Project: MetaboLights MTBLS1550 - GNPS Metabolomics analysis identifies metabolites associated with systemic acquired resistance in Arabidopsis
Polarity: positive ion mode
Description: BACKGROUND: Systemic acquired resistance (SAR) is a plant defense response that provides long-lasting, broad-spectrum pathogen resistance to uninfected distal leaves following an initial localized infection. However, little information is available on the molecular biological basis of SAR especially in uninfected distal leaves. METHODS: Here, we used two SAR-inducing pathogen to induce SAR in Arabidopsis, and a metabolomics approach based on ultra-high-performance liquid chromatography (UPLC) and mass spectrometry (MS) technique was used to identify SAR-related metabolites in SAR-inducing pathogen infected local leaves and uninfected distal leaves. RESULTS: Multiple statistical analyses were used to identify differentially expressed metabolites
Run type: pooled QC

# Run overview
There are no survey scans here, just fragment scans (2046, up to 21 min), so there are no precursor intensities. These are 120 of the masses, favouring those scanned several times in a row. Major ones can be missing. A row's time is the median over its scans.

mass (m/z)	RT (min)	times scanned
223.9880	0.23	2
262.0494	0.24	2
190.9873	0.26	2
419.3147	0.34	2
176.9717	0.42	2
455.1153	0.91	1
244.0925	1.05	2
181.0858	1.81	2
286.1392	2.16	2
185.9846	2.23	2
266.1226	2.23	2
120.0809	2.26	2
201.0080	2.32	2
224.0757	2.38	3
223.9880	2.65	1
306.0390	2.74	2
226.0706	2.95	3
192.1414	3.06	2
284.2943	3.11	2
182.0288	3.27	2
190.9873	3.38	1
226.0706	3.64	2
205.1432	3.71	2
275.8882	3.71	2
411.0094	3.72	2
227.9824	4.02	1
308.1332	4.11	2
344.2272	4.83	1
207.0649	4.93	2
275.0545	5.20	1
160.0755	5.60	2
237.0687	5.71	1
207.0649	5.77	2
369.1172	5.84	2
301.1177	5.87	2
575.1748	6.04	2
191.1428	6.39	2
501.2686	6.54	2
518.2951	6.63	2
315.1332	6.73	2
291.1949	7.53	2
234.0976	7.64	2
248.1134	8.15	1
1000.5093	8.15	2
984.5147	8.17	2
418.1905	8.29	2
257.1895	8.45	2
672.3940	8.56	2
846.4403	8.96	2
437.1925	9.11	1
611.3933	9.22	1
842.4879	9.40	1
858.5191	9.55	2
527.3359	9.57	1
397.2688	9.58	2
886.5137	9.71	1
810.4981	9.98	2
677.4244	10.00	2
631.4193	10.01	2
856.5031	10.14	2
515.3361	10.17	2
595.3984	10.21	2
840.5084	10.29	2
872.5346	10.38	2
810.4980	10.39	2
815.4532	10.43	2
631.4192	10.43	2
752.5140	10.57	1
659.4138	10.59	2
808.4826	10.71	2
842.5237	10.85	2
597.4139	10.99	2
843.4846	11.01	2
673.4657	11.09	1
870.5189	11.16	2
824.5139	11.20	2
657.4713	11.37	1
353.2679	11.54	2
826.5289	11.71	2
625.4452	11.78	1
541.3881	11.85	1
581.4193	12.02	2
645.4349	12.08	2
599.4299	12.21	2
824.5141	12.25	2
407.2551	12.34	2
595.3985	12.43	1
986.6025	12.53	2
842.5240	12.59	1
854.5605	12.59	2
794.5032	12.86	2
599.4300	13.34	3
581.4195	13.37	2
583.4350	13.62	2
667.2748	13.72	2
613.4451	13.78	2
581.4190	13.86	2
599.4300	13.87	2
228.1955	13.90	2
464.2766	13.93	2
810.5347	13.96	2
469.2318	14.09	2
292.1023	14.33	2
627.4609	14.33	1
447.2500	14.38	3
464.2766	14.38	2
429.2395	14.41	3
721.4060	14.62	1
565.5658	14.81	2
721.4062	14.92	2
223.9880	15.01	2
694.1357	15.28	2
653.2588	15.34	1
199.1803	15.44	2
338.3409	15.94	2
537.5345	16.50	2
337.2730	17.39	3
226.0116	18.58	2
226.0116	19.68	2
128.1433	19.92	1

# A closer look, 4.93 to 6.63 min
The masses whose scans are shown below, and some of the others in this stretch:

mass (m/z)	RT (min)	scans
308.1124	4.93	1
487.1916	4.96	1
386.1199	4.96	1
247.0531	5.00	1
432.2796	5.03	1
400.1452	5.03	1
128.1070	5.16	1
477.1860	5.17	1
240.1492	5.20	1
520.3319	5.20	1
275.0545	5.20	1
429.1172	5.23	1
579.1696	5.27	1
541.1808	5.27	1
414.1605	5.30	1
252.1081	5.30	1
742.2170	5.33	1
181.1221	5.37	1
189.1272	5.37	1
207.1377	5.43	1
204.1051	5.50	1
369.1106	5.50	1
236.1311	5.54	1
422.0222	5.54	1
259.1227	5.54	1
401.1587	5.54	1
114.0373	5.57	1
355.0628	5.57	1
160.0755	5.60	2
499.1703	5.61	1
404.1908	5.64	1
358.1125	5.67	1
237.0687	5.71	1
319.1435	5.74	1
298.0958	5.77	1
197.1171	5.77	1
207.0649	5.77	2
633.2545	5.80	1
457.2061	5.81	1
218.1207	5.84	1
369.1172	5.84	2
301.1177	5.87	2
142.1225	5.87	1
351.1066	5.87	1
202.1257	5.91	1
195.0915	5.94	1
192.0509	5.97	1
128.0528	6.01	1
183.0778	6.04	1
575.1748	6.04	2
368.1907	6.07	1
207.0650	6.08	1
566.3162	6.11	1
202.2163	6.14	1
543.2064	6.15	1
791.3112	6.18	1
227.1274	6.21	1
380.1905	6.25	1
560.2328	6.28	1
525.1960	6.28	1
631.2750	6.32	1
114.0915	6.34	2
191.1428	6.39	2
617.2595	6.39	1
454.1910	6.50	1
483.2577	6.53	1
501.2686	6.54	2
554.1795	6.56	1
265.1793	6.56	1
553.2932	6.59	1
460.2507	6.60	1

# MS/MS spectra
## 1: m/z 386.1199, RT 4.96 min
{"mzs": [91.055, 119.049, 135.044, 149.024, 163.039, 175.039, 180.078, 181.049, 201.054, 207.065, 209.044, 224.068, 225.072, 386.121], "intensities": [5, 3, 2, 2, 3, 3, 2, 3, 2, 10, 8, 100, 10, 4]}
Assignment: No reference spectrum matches. No formula scored well. Losses from the precursor: C6H10O5 to 224.068. By mass alone: 91.055 C7H7+.

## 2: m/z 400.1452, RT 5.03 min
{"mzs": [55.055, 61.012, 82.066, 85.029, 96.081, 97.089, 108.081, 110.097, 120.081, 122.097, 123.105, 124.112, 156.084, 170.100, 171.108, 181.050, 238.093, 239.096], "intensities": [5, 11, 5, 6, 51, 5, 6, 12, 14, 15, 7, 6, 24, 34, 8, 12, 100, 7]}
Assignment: Likely formula C15H29NO7S2 ([M+H]+, ion C15H30NO7S2+). Confidence 0.77.
Fragment ions: 55.055 C4H7+ | 61.012 C2H5S+ | 82.066 C5H8N+ | 85.029 C4H5O2+ | 96.081 C6H10N+ | 108.081 C7H10N+ | 110.097 C7H12N+ | 120.081 C8H10N+ | 122.097 C8H12N+ | 124.112 C8H14N+ | 156.084 C8H14NS+ | 170.100 C9H16NS+ | 181.050 C9H9O4+
Chance of each structure for C15H29NO7S2 [M+H]+: C[S+]([O-])CCCCCCCC(=NO)SC1OC(CO)C(O)C(O)C1O (in silico): 0.14 | something else: 0.86

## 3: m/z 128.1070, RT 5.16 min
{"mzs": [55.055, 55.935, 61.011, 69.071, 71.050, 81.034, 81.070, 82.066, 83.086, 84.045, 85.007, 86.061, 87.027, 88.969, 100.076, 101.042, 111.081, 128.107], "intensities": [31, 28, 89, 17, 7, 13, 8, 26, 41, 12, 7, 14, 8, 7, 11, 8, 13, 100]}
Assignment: Composition C7H14NO+; not identified further. Confidence 0.95.
Fragment ions: 55.055 C4H7+ (loss of C3H7NO) | 69.071 C5H9+ (loss of C2H5NO) | 71.050 C4H7O+ (loss of C3H7N) | 81.070 C6H9+ (loss of CH5NO) | 82.066 C5H8N+ (loss of C2H6O) | 83.086 C6H11+ (loss of CH3NO) | 84.045 C4H6NO+ (loss of C3H8) | 86.061 C4H8NO+ (loss of C3H6) | 100.076 C5H10NO+ (loss of C2H4) | 111.081 C7H11O+ (loss of NH3) | 128.107 C7H14NO+ (precursor)
Chance of each structure for C7H13NO [M+H]+: Cyclohexanecarboxamide, NC(=O)C1CCCCC1: 0.11 | something else: 0.89

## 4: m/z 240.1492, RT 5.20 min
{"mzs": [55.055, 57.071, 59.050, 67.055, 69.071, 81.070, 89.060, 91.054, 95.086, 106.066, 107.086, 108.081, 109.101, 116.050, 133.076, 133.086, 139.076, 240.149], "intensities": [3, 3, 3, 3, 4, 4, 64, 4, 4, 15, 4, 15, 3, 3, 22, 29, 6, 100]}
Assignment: Tentative composition C15H18N3+.

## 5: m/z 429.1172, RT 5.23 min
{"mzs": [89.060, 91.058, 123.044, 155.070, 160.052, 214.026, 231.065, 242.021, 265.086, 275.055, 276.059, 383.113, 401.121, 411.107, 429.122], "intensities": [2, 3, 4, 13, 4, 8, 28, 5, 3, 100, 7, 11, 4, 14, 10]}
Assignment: Likely formula C22H20O9 ([M+H]+, ion C22H21O9+). Confidence 0.82.
Fragment ions: 123.044 C7H7O2+ | 155.070 C8H11O3+ | 231.065 C13H11O4+ | 275.055 C14H11O6+ | 383.113 C21H19O7+ (loss of CH2O2) | 411.107 C22H19O8+ (loss of H2O) | 429.122 C22H21O9+ (precursor)
Chance of each structure for C22H22O10 [M+H-H2O]+: COc1cc(C2c3c(cc(OC)c(O)c3OC)C=C(C(=O)O)C2C(=O)O)cc(OC)c1O: 0.18 | something else: 0.82

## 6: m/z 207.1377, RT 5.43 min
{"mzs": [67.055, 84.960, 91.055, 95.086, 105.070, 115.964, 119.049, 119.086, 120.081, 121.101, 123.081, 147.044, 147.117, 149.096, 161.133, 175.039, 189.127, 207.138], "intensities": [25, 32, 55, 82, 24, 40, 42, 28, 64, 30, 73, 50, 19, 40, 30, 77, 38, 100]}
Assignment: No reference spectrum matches. No formula scored well. Losses from the precursor: H2O to 189.127, CH2O2 to 161.133, C2H4O2 to 147.117. By mass alone: 161.133 C12H17+, 149.096 C10H13O+, 147.117 C11H15+, 123.081 C8H11O+, 121.101 C9H13+, 119.086 C9H11+, 105.070 C8H9+, 95.086 C7H11+, 91.055 C7H7+, 67.055 C5H7+.

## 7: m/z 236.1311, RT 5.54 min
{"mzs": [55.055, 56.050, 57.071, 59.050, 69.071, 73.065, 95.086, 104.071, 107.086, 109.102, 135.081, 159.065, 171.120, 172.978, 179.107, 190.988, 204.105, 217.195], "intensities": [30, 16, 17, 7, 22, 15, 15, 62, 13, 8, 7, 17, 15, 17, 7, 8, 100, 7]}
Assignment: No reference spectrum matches. No formula scored well. Losses from the precursor: CH4O to 204.105. By mass alone: 104.071 C4H10NO2+, 73.065 C4H9O+, 69.071 C5H9+.

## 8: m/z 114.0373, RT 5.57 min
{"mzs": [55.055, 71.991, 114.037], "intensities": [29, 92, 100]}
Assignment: Likely 3-Butenyl isothiocyanate, C=CCCN=C=S (C5H7NS, [M+H]+). Confidence 0.79.
Fragment ions: 55.055 C4H7+ (loss of CHNS) | 71.991 C2H2NS+ (loss of C3H6) | 114.037 C5H8NS+ (precursor)
Chance of each structure for C5H7NS [M+H]+: 3-Butenyl isothiocyanate, C=CCCN=C=S: 0.79 | something else: 0.21

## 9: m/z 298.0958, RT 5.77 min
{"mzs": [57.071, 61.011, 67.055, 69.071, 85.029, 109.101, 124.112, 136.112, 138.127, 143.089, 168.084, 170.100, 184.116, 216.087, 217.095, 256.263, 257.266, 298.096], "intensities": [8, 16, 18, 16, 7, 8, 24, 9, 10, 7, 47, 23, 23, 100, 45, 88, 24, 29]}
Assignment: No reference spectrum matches. No formula scored well. By mass alone: 138.127 C9H16N+, 136.112 C9H14N+, 124.112 C8H14N+, 109.101 C8H13+, 85.029 C4H5O2+.

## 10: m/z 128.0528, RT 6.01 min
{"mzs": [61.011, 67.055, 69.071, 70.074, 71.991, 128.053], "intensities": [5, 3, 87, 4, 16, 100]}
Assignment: Composition C6H10NS+; not identified further. May be an in-source fragment. Confidence 1.00.
Fragment ions: 61.011 C2H5S+ (loss of C4H5N) | 69.071 C5H9+ (loss of CHNS) | 71.991 C2H2NS+ (loss of C4H8) | 128.053 C6H10NS+ (precursor)

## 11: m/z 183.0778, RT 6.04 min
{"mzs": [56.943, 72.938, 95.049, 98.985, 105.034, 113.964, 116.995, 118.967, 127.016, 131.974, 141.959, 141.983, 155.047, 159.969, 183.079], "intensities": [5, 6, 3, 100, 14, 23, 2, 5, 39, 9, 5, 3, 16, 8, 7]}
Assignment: Triethyl phosphate, CCOP(=O)(OCC)OCC; C6H15O4P, [M+H]+. No standard was run. Confidence 0.96.
Fragment ions: 98.985 H4O4P+ (loss of C6H12) | 127.016 C2H8O4P+ (loss of C4H8) | 155.047 C4H12O4P+ (loss of C2H4) | 183.079 C6H16O4P+ (precursor)
Chance of each structure for C6H15O4P [M+H]+: Triethyl phosphate, CCOP(=O)(OCC)OCC: 0.96 | something else: 0.04

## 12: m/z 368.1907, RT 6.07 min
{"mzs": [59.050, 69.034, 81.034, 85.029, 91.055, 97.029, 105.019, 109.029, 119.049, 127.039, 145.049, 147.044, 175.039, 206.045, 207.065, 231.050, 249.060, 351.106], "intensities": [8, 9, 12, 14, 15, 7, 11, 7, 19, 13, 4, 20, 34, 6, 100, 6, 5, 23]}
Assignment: Likely formula C15H26O9 ([M+NH4]+, ion C15H30NO9+). This scan alone may not settle the call. Confidence 0.84.
Fragment ions: 59.050 C3H7O+ | 69.034 C4H5O+ | 81.034 C5H5O+ | 85.029 C4H5O2+ | 91.055 C7H7+ | 97.029 C5H5O2+ | 105.019 C3H5O4+ | 109.029 C6H5O2+ | 119.049 C8H7O+ | 127.039 C6H7O3+ | 145.049 C6H9O4+ | 147.044 C9H7O2+ | 175.039 C10H7O3+
Chance of each structure for C15H26O9 [M+NH4]+: CCCCCCOC1OC(COC(=O)CC(=O)O)C(O)C(O)C1O (in silico): 0.14 | something else: 0.86

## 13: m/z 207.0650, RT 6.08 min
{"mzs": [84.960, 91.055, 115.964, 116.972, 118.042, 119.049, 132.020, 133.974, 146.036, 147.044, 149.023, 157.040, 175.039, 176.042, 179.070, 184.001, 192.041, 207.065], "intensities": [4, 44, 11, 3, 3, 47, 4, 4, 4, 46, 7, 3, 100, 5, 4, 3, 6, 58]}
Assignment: Composition C11H11O4+; not identified further. Confidence 1.00.
Fragment ions: 91.055 C7H7+ | 119.049 C8H7O+ (loss of C3H4O3) | 147.044 C9H7O2+ (loss of C2H4O2) | 149.023 C8H5O3+ (loss of C3H6O) | 175.039 C10H7O3+ (loss of CH4O) | 179.070 C10H11O3+ (loss of CO) | 207.065 C11H11O4+ (precursor)

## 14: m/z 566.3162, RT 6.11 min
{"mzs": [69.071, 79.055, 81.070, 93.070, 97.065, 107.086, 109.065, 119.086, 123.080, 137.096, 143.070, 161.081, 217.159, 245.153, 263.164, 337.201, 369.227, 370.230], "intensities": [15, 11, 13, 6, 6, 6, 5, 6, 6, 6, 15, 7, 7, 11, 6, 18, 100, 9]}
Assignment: Likely formula C26H44O12 ([M+NH4]+, ion C26H48NO12+).

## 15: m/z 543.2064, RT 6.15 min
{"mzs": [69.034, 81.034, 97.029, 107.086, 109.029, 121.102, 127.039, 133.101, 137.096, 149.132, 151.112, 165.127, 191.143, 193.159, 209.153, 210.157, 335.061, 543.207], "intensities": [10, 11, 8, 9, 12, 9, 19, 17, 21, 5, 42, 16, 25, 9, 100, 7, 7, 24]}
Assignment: Likely formula C25H34O13 ([M+H]+, ion C25H35O13+). Confidence 0.83.
Fragment ions: 69.034 C4H5O+ | 81.034 C5H5O+ | 97.029 C5H5O2+ | 107.086 C8H11+ | 109.029 C6H5O2+ | 121.102 C9H13+ | 127.039 C6H7O3+ | 133.101 C10H13+ | 137.096 C9H13O+ | 149.132 C11H17+ | 151.112 C10H15O+ | 165.127 C11H17O+ | 191.143 C13H19O+ | 193.159 C13H21O+ | 209.153 C13H21O2+ | 335.061 C12H15O11+ | 543.207 C25H35O13+ (precursor)
Chance of each structure for C25H34O13 [M+H]+: CC1=CC(=O)CC(C)(C)C1C=CC(C)OC1OC(COC(=O)CC(=O)O)C(O)C(OC(=O)CC(=O)O)C1O (in silico): 0.11 | something else: 0.89

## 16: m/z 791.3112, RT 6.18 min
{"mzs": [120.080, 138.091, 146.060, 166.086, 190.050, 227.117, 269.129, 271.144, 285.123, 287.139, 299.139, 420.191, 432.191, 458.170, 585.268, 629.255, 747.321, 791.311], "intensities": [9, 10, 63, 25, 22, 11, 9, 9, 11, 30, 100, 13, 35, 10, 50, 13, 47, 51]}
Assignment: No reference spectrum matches. No formula scored well. By mass alone: 146.060 C9H8NO+, 138.091 C8H12NO+.

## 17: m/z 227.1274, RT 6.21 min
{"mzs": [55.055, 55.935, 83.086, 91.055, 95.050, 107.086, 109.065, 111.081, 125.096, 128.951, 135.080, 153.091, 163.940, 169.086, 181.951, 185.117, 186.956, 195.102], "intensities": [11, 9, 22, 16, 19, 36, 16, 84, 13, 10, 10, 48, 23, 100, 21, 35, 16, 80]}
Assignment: Likely formula C12H18O4 ([M+H]+, ion C12H19O4+). Confidence 0.94.
Fragment ions: 55.055 C4H7+ | 83.086 C6H11+ | 91.055 C7H7+ | 95.050 C6H7O+ | 107.086 C8H11+ | 109.065 C7H9O+ | 111.081 C7H11O+ | 125.096 C8H13O+ | 135.080 C9H11O+ (loss of C3H8O3) | 153.091 C9H13O2+ (loss of C3H6O2) | 169.086 C9H13O3+ (loss of C3H6O) | 185.117 C10H17O3+ (loss of C2H2O) | 195.102 C11H15O3+ (loss of CH4O)

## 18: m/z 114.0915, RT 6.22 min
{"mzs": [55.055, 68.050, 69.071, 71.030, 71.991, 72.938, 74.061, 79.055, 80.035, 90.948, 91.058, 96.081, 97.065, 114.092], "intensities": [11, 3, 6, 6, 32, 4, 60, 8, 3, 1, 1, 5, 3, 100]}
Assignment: Composition C6H12NO+; not identified further. Confidence 0.99.
Fragment ions: 55.055 C4H7+ (loss of C2H5NO) | 68.050 C4H6N+ (loss of C2H6O) | 69.071 C5H9+ (loss of CH3NO) | 74.061 C3H8NO+ (loss of C3H4) | 79.055 C6H7+ (loss of H2O + NH3) | 96.081 C6H10N+ (loss of H2O) | 97.065 C6H9O+ (loss of NH3) | 114.092 C6H12NO+ (precursor)

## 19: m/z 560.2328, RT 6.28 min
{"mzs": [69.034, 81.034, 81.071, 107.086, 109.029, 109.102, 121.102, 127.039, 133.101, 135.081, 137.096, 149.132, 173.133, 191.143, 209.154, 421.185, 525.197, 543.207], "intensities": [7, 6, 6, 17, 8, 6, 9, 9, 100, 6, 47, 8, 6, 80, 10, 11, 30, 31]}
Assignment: Likely formula C25H34O13 ([M+NH4]+, ion C25H38NO13+). Confidence 0.95.
Fragment ions: 69.034 C4H5O+ | 81.034 C5H5O+ | 81.071 C6H9+ | 107.086 C8H11+ | 109.029 C6H5O2+ | 109.102 C8H13+ | 121.102 C9H13+ | 127.039 C6H7O3+ | 133.101 C10H13+ | 135.081 C9H11O+ | 137.096 C9H13O+ | 149.132 C11H17+ | 173.133 C13H17+ | 191.143 C13H19O+ | 209.154 C13H21O2+ | 421.185 C22H29O8+ | 525.197 C25H33O12+ (loss of H2O + NH3) | 543.207 C25H35O13+ (loss of NH3)
Chance of each structure for C25H34O13 [M+NH4]+: CC1=CC(=O)CC(C)(C)C1C=CC(C)OC1OC(COC(=O)CC(=O)O)C(O)C(OC(=O)CC(=O)O)C1O (in silico): 0.11 | something else: 0.89

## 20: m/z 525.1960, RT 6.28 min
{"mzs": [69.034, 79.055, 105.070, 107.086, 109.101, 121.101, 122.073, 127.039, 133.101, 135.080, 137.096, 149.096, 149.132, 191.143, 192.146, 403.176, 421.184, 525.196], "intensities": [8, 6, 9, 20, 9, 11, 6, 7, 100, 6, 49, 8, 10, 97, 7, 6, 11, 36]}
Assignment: Comes out with scan 19, and the two masses fit one molecule, C25H34O13, as [M+NH4]+ there and [M+H-H2O]+ here. So this ion is probably C25H33O12+.
Fragment ions: 69.034 C4H5O+ | 79.055 C6H7+ | 105.070 C8H9+ | 107.086 C8H11+ | 109.101 C8H13+ | 121.101 C9H13+ | 127.039 C6H7O3+ | 133.101 C10H13+ | 135.080 C9H11O+ | 137.096 C9H13O+ | 149.096 C10H13O+ | 149.132 C11H17+ | 191.143 C13H19O+ | 403.176 C22H27O7+ | 525.196 C25H33O12+ (precursor)

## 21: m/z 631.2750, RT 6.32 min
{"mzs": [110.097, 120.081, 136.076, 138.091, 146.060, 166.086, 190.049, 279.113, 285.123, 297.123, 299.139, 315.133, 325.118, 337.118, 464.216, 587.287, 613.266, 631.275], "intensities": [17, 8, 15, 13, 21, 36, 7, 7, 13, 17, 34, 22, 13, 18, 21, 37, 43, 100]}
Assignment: Likely formula C34H38N4O8 ([M+H]+, ion C34H39N4O8+). Confidence 0.96.
Fragment ions: 110.097 C7H12N+ | 120.081 C8H10N+ | 136.076 C8H10NO+ | 138.091 C8H12NO+ | 146.060 C9H8NO+ | 166.086 C9H12NO2+ | 190.049 C10H8NO3+ | 279.113 C17H15N2O2+ | 285.123 C16H17N2O3+ | 299.139 C17H19N2O3+ | 325.118 C18H17N2O4+ | 337.118 C19H17N2O4+ | 464.216 C23H32N2O8+• | 587.287 C33H39N4O6+ (loss of CO2) | 613.266 C34H37N4O7+ (loss of H2O) | 631.275 C34H39N4O8+ (precursor)
Chance of each structure for C34H38N4O8 [M+H]+: Brassica napus non-fluorescent chlorophyll catabolite 3, C=CC1=C(C)C(Cc2[nH]c(C3c4[nH]c(Cc5[nH]c(C=O)c(C)c5CCO)c(C)c4C(=O)C3C(=O)O)c(CCC(=O)O)c2C)NC1=O: 0.45 | something else: 0.55

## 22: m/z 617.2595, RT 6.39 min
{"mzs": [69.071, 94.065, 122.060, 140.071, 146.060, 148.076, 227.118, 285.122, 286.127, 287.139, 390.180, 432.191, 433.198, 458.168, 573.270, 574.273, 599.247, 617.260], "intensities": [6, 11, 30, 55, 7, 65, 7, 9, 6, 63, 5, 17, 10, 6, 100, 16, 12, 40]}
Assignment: Likely formula C33H36N4O8 ([M+H]+, ion C33H37N4O8+). Confidence 0.98.
Fragment ions: 69.071 C5H9+ | 94.065 C6H8N+ | 122.060 C7H8NO+ | 140.071 C7H10NO2+ | 146.060 C9H8NO+ | 148.076 C9H10NO+ | 227.118 C14H15N2O+ | 287.139 C16H19N2O3+ | 432.191 C22H28N2O7+• | 433.198 C22H29N2O7+ | 617.260 C33H37N4O8+ (precursor)

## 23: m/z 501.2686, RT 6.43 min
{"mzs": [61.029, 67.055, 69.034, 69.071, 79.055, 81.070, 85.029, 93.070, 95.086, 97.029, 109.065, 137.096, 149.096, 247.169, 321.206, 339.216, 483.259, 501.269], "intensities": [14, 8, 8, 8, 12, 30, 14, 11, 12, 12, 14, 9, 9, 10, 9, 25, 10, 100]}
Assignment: Composition C25H41O10+; not identified further. Confidence 0.92.
Fragment ions: 61.029 C2H5O2+ | 67.055 C5H7+ | 69.034 C4H5O+ | 69.071 C5H9+ | 79.055 C6H7+ | 81.070 C6H9+ | 85.029 C4H5O2+ | 93.070 C7H9+ | 95.086 C7H11+ | 97.029 C5H5O2+ | 109.065 C7H9O+ | 137.096 C9H13O+ | 149.096 C10H13O+ | 247.169 C16H23O2+ | 321.206 C19H29O4+ | 339.216 C19H31O5+ | 483.259 C25H39O9+ (loss of H2O) | 501.269 C25H41O10+ (precursor)

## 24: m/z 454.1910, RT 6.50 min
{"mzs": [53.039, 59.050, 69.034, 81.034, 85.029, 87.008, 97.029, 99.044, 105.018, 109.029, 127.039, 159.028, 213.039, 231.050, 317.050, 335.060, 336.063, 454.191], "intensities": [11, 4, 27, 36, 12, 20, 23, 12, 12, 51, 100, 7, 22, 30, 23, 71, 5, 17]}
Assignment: Likely formula C18H28O12 ([M+NH4]+, ion C18H32NO12+). Confidence 0.98.
Fragment ions: 53.039 C4H5+ | 59.050 C3H7O+ | 69.034 C4H5O+ | 81.034 C5H5O+ | 85.029 C4H5O2+ | 87.008 C3H3O3+ | 97.029 C5H5O2+ | 99.044 C5H7O2+ | 105.018 C3H5O4+ | 109.029 C6H5O2+ | 127.039 C6H7O3+ | 159.028 C6H7O5+ | 213.039 C9H9O6+ | 231.050 C9H11O7+ | 454.191 C18H32NO12+ (precursor)

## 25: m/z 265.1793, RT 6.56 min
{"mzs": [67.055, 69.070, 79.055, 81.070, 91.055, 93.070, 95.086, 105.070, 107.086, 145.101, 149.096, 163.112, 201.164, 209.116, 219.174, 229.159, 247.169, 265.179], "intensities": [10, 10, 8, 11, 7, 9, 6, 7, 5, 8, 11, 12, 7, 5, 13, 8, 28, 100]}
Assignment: [M+H]+ of C16H24O3; best candidate, uncertain: dinor-OPDA, CCC=CCC1C(=O)C=CC1CCCCCC(=O)O. Confidence 0.57.
Fragment ions: 67.055 C5H7+ | 69.070 C5H9+ | 79.055 C6H7+ | 81.070 C6H9+ | 91.055 C7H7+ | 93.070 C7H9+ | 95.086 C7H11+ | 105.070 C8H9+ | 107.086 C8H11+ | 145.101 C11H13+ | 149.096 C10H13O+ | 163.112 C11H15O+ | 201.164 C15H21+ (loss of CH2O2 + H2O) | 229.159 C16H21O+ (loss of 2 H2O) | 247.169 C16H23O2+ (loss of H2O) | 265.179 C16H25O3+ (precursor)
Chance of each structure for C16H24O3 [M+H]+: dinor-OPDA, CCC=CCC1C(=O)C=CC1CCCCCC(=O)O: 0.57 | something else: 0.43

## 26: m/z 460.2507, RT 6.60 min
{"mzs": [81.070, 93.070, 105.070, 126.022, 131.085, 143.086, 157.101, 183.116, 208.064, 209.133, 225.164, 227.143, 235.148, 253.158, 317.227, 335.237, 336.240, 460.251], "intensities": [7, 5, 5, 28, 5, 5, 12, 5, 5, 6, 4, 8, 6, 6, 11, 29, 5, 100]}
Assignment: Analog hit: (((7a,12b)-7,12-dihydroxy-24-oxocholan-24-yl)amino)ethanesulfonic acid | CC(CCC(=O)NCCS(=O)(=O)O)C1CCC2C3C(O)CC4CCCCC4(C)C3CC(O)C12C | [M+H-2H2O]+ | delta -4.0313 | -H4. That gives C26H38NO4S+. Treat the relationship as a lead only.
Fragment ions: 81.070 C6H9+ | 93.070 C7H9+ | 105.070 C8H9+ | 126.022 C2H8NO3S+ | 131.085 C10H11+ | 143.086 C11H11+ | 157.101 C12H13+ | 183.116 C14H15+ | 208.064 C7H14NO4S+ | 209.133 C16H17+ | 225.164 C17H21+ | 317.227 C24H29+ | 335.237 C24H31O+ | 460.251 C26H38NO4S+ (precursor)

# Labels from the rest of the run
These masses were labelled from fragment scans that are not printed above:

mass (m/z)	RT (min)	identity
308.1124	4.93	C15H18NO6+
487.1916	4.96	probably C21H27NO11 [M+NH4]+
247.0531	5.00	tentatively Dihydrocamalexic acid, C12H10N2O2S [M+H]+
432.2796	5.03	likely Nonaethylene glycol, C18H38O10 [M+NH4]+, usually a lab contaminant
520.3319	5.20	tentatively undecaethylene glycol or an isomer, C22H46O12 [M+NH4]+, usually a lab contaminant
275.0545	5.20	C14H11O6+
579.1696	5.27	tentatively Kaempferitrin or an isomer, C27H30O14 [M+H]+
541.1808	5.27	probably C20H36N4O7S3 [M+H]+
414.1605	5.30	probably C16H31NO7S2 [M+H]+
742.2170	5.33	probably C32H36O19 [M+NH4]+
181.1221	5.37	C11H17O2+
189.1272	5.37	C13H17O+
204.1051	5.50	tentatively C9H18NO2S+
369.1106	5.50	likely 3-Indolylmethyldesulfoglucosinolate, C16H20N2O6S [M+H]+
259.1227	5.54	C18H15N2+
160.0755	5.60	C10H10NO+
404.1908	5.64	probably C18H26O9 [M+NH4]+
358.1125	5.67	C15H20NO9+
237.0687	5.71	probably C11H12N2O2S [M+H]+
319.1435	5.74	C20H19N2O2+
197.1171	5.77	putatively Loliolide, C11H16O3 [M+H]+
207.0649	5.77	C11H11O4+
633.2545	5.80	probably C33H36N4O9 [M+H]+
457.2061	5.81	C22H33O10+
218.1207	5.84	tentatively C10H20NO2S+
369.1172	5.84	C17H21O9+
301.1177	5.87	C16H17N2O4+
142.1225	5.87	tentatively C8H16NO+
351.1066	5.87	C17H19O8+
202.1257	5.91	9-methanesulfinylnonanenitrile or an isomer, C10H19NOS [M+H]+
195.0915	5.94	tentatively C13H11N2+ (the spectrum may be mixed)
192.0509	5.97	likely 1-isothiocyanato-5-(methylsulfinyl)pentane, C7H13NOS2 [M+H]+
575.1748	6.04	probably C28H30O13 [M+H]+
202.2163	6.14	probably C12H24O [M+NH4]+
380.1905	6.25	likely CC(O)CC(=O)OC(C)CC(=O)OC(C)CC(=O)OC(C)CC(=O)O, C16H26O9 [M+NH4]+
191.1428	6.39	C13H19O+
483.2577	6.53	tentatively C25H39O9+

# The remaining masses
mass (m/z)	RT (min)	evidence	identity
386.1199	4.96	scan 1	no label
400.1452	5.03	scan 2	probably C15H29NO7S2 [M+H]+
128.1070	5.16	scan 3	C7H14NO+
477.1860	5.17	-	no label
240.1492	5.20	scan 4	tentatively C15H18N3+
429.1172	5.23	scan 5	probably C22H20O9 [M+H]+
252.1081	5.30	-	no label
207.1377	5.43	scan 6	no label
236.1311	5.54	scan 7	no label
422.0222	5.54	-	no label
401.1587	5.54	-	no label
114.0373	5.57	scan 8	likely 3-Butenyl isothiocyanate, C5H7NS [M+H]+
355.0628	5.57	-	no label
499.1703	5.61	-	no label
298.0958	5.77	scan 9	no label
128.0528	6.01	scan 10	C6H10NS+
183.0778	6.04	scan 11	Triethyl phosphate, C6H15O4P [M+H]+, usually a lab contaminant
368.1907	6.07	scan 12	probably C15H26O9 [M+NH4]+
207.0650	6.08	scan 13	C11H11O4+
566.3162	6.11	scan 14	probably C26H44O12 [M+NH4]+
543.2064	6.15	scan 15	probably C25H34O13 [M+H]+
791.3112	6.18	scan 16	no label
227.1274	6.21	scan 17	probably C12H18O4 [M+H]+
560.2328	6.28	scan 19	probably C25H34O13 [M+NH4]+
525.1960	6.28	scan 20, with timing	probably [M+H-H2O]+ of the molecule that gives 560.2328 (C25H34O13)
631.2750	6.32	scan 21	probably C34H38N4O8 [M+H]+
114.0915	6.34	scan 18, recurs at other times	C6H12NO+ (perhaps background, or a peak's tail)
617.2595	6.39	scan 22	probably C33H36N4O8 [M+H]+
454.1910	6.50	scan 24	probably C18H28O12 [M+NH4]+
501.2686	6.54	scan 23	C25H41O10+
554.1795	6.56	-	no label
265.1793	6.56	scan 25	tentatively dinor-OPDA, C16H24O3 [M+H]+
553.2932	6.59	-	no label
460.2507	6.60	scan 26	C26H38NO4S+

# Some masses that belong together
- At 6.28 min, 2 masses probably come from one molecule, C25H34O13: 560.2328 [M+NH4]+ and 525.1960 [M+H-H2O]+.